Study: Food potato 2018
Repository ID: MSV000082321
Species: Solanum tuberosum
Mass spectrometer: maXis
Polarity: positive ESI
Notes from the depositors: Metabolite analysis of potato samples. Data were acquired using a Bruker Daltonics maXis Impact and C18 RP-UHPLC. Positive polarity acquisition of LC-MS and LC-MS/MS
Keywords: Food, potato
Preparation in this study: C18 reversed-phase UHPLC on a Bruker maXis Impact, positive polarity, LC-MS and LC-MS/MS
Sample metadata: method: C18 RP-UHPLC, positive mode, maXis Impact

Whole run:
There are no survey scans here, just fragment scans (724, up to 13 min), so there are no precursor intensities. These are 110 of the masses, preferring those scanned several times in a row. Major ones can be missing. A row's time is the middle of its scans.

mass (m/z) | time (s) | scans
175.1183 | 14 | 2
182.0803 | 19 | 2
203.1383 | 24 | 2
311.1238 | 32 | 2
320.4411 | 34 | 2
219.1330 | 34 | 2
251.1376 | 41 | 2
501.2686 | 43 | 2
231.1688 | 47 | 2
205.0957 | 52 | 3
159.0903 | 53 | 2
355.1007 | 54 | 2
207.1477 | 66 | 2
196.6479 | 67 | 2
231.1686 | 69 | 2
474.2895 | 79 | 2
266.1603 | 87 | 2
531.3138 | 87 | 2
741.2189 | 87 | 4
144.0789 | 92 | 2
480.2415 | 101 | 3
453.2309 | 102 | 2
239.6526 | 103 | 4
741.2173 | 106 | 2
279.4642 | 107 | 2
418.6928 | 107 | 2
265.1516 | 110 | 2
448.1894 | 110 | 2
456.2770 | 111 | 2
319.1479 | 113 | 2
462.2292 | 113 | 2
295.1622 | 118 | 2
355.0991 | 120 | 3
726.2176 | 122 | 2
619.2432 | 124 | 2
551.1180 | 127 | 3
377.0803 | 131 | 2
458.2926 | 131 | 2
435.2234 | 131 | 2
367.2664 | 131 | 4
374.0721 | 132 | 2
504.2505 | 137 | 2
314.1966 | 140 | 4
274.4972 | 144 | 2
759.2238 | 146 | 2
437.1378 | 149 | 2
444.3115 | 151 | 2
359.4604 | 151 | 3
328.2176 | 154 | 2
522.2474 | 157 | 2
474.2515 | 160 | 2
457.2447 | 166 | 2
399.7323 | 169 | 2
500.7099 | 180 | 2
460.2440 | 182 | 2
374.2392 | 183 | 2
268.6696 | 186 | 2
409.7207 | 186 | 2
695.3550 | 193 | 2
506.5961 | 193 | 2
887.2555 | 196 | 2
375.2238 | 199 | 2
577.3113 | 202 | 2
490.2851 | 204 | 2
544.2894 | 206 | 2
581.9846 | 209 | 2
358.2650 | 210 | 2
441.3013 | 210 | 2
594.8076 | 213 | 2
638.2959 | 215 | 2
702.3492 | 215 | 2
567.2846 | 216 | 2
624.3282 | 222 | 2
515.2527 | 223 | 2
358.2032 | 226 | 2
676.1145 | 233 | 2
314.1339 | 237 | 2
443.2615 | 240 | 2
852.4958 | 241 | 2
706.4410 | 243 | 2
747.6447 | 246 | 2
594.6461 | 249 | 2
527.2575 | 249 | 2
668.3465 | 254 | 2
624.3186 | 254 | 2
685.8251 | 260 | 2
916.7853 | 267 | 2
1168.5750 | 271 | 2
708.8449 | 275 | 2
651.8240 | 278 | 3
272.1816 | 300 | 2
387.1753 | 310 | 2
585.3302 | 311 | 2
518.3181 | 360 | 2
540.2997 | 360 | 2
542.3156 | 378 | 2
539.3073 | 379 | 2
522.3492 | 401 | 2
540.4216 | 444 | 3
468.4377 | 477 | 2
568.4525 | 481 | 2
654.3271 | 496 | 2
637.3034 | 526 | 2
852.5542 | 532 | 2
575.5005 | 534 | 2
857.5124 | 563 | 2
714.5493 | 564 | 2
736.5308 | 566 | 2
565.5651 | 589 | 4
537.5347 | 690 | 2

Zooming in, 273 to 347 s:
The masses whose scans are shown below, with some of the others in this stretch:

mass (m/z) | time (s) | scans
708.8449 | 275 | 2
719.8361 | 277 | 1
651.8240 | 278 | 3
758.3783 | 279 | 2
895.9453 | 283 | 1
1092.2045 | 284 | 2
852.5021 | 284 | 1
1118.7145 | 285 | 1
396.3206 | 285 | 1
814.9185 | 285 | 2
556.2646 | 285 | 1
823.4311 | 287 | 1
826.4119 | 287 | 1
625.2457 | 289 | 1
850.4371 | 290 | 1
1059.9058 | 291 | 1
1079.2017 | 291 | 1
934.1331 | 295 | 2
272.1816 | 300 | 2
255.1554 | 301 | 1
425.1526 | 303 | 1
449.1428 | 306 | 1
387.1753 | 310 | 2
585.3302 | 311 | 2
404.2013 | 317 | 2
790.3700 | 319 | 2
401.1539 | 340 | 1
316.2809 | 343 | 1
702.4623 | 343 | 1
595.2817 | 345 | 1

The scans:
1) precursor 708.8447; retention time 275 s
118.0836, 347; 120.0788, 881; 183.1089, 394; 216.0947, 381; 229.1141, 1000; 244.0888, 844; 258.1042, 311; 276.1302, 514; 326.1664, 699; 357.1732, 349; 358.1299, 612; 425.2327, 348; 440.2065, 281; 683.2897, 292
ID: By mass alone: 118.0836 C5H12NO2+. No confident formula. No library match.

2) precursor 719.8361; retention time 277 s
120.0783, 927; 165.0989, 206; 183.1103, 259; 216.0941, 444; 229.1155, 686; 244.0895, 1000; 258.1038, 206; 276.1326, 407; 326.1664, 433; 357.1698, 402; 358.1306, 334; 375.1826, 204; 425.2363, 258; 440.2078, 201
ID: No confident formula. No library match.

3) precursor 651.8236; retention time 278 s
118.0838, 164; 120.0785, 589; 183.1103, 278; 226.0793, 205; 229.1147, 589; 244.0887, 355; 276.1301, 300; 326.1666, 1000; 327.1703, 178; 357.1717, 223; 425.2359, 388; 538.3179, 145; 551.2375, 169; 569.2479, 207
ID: By mass alone: 118.0838 C5H12NO2+. No confident formula. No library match.

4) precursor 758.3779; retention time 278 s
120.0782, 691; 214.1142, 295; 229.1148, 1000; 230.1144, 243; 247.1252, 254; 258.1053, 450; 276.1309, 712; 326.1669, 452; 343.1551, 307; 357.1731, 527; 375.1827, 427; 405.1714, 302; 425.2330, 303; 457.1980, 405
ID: No confident formula. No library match.

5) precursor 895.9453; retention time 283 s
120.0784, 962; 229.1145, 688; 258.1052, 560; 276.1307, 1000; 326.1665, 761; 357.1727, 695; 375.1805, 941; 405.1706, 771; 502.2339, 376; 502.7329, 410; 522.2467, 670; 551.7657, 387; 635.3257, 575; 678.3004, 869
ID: No confident formula. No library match.

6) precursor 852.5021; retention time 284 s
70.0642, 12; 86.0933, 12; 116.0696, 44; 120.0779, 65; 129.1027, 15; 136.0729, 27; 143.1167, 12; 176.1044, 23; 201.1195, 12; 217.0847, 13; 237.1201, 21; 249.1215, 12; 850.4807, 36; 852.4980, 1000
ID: By mass alone: 116.0696 C5H10NO2+, 70.0642 C4H8N+. Possible markers: 70.0642 (proline immonium). No confident formula. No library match.

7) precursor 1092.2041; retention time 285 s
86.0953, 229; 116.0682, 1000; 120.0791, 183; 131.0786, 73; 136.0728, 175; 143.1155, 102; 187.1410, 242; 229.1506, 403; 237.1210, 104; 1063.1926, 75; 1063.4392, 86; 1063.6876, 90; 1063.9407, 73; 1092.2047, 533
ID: By mass alone: 116.0682 C5H10NO2+, 86.0953 C5H12N+. Possible markers: 86.0953 (leucine or isoleucine immonium). No confident formula. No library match.

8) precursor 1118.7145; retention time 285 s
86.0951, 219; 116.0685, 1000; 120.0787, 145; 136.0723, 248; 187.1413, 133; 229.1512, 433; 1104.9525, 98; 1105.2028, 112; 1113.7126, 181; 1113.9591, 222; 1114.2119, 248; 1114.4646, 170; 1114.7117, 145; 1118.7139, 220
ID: By mass alone: 116.0685 C5H10NO2+, 86.0951 C5H12N+. Possible markers: 86.0951 (leucine or isoleucine immonium). No confident formula. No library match.

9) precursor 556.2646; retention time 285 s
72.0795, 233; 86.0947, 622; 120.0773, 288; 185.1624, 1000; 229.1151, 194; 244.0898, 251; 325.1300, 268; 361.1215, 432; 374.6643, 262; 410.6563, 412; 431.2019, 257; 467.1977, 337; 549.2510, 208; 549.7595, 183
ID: By mass alone: 86.0947 C5H12N+, 72.0795 C4H10N+. Possible markers: 86.0947 (leucine or isoleucine immonium). No confident formula. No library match.

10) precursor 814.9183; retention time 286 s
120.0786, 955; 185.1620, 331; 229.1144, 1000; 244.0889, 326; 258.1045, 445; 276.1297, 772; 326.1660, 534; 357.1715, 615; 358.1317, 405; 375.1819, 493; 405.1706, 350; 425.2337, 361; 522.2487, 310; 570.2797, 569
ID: No confident formula. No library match.

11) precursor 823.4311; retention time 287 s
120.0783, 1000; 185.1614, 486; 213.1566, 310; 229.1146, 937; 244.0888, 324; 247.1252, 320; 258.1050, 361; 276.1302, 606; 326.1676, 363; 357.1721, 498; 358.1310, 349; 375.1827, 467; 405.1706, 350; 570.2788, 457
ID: No confident formula. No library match.

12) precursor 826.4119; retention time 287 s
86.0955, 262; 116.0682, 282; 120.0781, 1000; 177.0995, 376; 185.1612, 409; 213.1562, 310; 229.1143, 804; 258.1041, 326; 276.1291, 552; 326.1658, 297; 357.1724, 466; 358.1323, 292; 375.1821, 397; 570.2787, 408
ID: By mass alone: 116.0682 C5H10NO2+, 86.0955 C5H12N+. Possible markers: 86.0955 (leucine or isoleucine immonium). No confident formula. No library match.

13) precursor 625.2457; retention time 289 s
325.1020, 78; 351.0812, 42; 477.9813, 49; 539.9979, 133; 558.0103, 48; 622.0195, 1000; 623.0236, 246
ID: Composition C36H37N2O8+; not identified further. This scan alone may not settle the call. Some main peaks are unassigned, so the spectrum may be mixed.

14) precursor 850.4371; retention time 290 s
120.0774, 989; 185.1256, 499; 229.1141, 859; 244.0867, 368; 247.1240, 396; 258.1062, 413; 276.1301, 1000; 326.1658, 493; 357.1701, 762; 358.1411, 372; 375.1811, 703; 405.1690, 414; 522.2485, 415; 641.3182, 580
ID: No confident formula. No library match.

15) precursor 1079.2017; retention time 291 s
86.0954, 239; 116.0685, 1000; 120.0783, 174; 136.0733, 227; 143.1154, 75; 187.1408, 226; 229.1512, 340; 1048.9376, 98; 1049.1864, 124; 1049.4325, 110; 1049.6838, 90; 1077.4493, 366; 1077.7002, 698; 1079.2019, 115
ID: Losses from the precursor: CH2O to 1049.1864. By mass alone: 116.0685 C5H10NO2+, 86.0954 C5H12N+. Possible markers: 86.0954 (leucine or isoleucine immonium). No confident formula. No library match.

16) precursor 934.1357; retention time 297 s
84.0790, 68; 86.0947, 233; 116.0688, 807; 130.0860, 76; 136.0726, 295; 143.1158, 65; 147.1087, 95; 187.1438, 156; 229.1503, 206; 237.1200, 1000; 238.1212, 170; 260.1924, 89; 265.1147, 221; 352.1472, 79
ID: By mass alone: 116.0688 C5H10NO2+, 86.0947 C5H12N+, 84.0790 C5H10N+. Possible markers: 86.0947 (leucine or isoleucine immonium). No confident formula. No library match.

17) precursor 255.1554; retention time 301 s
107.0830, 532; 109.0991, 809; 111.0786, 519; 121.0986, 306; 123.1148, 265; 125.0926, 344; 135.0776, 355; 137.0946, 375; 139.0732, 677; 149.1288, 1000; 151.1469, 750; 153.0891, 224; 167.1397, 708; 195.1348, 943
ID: Composition C14H23O4+; not identified further.
Peaks:
- 109.0991 C8H13+
- 111.0786 C7H11O+
- 121.0986 C9H13+
- 123.1148 C9H15+
- 137.0946 C9H13O+
- 139.0732 C8H11O2+
- 151.1469 C11H19+
- 153.0891 C9H13O2+
- 195.1348 C12H19O2+ loss of C2H4O2

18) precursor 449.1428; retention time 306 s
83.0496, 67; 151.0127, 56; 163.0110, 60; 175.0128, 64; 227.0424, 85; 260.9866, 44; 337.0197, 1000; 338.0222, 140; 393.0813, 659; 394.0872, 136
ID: Tentatively CC(C)(C)c1ccc(OP2(=O)OCC3(COP(=O)(O)OC3)CO2)c(C(C)(C)C)c1 (C19H30O8P2, [M+H]+).
Peaks:
- 83.0496 C5H7O+
- 151.0127 C4H8O4P+
- 175.0128 C6H8O4P+
- 337.0197 C11H15O8P2+
- 393.0813 C15H23O8P2+ loss of C4H8
Structure candidates for C19H30O8P2 [M+H]+, most likely first:
- CC(C)(C)c1ccc(OP2(=O)OCC3(COP(=O)(O)OC3)CO2)c(C(C)(C)C)c1, p=55%
- none of these, p=45%

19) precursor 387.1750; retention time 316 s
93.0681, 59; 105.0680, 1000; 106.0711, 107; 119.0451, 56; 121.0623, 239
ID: Tentatively Cc1ccc(C2OC3COC(c4ccc(C)cc4)OC3C(C(O)CO)O2)cc1 (C22H26O6, [M+H]+).
Peaks:
- 93.0681 C7H9+
- 105.0680 C8H9+
- 121.0623 C8H9O+
Structure candidates for C22H26O6 [M+H]+, most likely first:
- Cc1ccc(C2OC3COC(c4ccc(C)cc4)OC3C(C(O)CO)O2)cc1, p=51%
- Cc1ccc(C2OCC(C3OC(c4ccc(C)cc4)OC3C(O)CO)O2)cc1, p=5%
- Cc1ccc(C2OCC(C(O)C(O)C3COC(c4ccc(C)cc4)O3)O2)cc1, p=4%
- none of these, p=40%

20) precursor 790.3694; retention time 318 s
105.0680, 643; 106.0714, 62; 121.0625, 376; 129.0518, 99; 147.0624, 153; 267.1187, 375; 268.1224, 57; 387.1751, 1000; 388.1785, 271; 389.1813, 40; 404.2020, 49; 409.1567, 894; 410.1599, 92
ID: Best ion formula, uncertain: C44H56NO12+. This ion alone may not settle the call.
Peaks:
- 105.0680 C8H9+
- 121.0625 C8H9O+
- 147.0624 C6H11O4+
- 267.1187 C14H19O5+
- 404.2020 C22H30NO6+
- 409.1567 C31H21O+

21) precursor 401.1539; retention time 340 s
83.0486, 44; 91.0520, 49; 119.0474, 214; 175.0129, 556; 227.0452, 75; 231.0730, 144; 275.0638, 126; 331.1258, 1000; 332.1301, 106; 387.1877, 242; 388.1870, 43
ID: No confident formula. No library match.

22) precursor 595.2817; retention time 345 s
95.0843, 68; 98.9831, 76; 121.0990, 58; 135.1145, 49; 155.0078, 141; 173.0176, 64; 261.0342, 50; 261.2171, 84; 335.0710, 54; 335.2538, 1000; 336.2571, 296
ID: Likely the lipid LPI 18:3 (C27H47O12P, [M+H]+).
Peaks:
- 95.0843 C7H11+
- 98.9831 H4O4P+
- 121.0990 C9H13+
- 135.1145 C10H15+
- 155.0078 C3H8O5P+
- 261.0342 C6H14O9P+
- 261.2171 C18H29O+
- 335.0710 C9H20O11P+
- 335.2538 C21H35O3+

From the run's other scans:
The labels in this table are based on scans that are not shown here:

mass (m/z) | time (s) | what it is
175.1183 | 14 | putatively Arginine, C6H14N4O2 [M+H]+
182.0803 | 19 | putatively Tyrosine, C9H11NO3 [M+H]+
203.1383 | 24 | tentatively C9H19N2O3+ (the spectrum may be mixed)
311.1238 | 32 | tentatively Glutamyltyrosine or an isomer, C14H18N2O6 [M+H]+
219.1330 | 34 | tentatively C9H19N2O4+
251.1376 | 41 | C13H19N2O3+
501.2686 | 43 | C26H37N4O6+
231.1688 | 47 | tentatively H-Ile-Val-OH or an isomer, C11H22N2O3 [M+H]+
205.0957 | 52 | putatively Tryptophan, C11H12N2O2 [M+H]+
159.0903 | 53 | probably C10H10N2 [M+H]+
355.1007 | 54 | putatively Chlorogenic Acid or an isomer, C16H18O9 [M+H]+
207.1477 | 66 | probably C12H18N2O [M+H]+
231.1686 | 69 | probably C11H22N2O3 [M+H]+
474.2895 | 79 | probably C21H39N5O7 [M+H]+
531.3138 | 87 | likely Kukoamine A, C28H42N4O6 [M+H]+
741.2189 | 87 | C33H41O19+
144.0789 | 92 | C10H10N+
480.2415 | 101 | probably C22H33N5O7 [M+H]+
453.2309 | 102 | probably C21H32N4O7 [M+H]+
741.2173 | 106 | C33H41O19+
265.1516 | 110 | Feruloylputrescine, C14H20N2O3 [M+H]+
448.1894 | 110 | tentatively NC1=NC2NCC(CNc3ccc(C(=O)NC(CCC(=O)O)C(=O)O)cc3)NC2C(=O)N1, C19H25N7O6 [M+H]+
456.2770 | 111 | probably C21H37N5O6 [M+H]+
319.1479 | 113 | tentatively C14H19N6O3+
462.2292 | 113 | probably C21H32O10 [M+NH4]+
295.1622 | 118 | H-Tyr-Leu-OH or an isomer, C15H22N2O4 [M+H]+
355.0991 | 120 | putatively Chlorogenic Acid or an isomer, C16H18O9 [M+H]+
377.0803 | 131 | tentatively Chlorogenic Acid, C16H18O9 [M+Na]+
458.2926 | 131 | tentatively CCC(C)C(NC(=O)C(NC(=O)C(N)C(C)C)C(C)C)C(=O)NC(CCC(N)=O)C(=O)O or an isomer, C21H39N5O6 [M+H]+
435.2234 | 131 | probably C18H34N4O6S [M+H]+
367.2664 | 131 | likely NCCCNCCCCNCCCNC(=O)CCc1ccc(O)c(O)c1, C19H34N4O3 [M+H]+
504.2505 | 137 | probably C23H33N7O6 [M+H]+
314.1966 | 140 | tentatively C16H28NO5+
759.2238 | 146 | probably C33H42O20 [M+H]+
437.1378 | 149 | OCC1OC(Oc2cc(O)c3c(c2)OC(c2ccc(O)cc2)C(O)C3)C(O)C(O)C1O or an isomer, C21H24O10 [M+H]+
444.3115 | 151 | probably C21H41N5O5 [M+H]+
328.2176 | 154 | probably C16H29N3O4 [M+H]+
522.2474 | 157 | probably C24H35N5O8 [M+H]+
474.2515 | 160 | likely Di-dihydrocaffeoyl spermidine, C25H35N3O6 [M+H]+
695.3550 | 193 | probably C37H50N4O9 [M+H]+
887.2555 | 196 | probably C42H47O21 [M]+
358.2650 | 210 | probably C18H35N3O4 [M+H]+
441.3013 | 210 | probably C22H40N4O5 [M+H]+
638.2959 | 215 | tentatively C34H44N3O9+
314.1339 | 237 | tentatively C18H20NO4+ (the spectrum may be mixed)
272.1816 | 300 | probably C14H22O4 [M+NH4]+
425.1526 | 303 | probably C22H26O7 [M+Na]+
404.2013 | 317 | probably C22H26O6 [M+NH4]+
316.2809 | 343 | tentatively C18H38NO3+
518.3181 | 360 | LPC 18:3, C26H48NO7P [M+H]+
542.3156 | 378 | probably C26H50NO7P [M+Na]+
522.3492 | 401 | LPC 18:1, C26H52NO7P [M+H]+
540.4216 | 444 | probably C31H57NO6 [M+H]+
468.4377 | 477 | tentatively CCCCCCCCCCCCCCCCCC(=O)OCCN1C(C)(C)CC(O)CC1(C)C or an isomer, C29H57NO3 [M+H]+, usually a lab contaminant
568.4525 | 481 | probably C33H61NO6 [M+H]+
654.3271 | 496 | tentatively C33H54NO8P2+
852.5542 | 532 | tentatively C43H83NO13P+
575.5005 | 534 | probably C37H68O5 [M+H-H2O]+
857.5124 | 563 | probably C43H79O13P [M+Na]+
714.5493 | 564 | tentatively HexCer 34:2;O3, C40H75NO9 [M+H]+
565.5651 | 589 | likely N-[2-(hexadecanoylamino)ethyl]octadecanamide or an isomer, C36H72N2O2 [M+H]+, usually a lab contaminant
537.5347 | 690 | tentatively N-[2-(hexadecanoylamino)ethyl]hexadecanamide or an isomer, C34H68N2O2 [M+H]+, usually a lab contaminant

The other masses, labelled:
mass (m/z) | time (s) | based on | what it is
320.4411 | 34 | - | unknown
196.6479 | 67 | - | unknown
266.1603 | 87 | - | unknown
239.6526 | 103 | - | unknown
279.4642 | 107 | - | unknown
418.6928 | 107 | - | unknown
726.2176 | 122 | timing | probably [2M+NH4]+ of the molecule that gives 355.0991 (putatively Chlorogenic Acid or an isomer)
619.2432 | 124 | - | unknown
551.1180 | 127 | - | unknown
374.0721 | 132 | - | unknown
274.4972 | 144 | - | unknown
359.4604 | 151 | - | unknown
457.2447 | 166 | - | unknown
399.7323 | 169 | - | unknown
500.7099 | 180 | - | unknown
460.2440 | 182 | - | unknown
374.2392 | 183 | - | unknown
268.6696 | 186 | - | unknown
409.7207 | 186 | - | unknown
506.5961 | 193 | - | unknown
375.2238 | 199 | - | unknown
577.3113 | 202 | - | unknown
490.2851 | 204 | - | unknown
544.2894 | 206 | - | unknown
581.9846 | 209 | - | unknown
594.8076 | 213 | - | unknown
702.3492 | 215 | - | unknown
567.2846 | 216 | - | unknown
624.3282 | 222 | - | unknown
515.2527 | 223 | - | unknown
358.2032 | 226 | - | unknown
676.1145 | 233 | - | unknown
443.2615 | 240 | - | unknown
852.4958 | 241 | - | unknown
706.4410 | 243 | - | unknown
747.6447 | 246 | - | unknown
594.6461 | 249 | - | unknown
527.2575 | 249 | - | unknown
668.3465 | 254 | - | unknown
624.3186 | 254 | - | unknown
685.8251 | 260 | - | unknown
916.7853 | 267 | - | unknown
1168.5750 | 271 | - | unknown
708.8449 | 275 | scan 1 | unknown
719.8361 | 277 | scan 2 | unknown
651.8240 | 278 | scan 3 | unknown
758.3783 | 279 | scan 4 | unknown
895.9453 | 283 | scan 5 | unknown
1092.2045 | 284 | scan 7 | unknown
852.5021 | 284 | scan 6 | unknown
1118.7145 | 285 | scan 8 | unknown
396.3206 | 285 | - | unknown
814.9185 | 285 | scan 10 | unknown
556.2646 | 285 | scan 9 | unknown
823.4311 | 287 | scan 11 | unknown
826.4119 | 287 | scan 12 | unknown
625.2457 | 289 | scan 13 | probably C36H37N2O8+ (the spectrum may be mixed)
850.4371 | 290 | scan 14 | unknown
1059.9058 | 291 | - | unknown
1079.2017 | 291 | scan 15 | unknown
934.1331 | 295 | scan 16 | unknown
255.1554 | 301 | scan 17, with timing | probably [M+H]+ of the molecule that gives 272.1816 (C14H22O4)
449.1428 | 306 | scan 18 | tentatively CC(C)(C)c1ccc(OP2(=O)OCC3(COP(=O)(O)OC3)CO2)c(C(C)(C)C)c1, C19H30O8P2 [M+H]+, usually a lab contaminant
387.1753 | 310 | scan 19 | tentatively Cc1ccc(C2OC3COC(c4ccc(C)cc4)OC3C(C(O)CO)O2)cc1, C22H26O6 [M+H]+
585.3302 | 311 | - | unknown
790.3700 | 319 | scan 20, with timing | probably [2M+NH4]+ of the molecule that gives 404.2013 (C22H26O6)
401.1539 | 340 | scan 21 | unknown
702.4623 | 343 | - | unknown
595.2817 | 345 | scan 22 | likely LPI 18:3, C27H47O12P [M+H]+
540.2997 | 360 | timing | probably [M+Na]+ of the molecule that gives 518.3181 (LPC 18:3)
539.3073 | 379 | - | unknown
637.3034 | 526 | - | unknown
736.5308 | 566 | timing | probably [M+Na]+ of the molecule that gives 714.5493 (tentatively HexCer 34:2;O3)

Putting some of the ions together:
- At 120 s, 2 masses probably come from one molecule, putatively Chlorogenic Acid or an isomer (C16H18O9): 355.0991 [M+H]+ and 726.2176 [2M+NH4]+.
- At 300 s, 2 masses probably come from one molecule, C14H22O4: 272.1816 [M+NH4]+ and 255.1554 [M+H]+.
- At 317 s, 2 masses probably come from one molecule, C22H26O6: 404.2013 [M+NH4]+ and 790.3700 [2M+NH4]+.
- At 360 s, 2 masses probably come from one molecule, LPC 18:3 (C26H48NO7P): 518.3181 [M+H]+ and 540.2997 [M+Na]+.
- At 564 s, 2 masses probably come from one molecule, tentatively HexCer 34:2;O3 (C40H75NO9): 714.5493 [M+H]+ and 736.5308 [M+Na]+.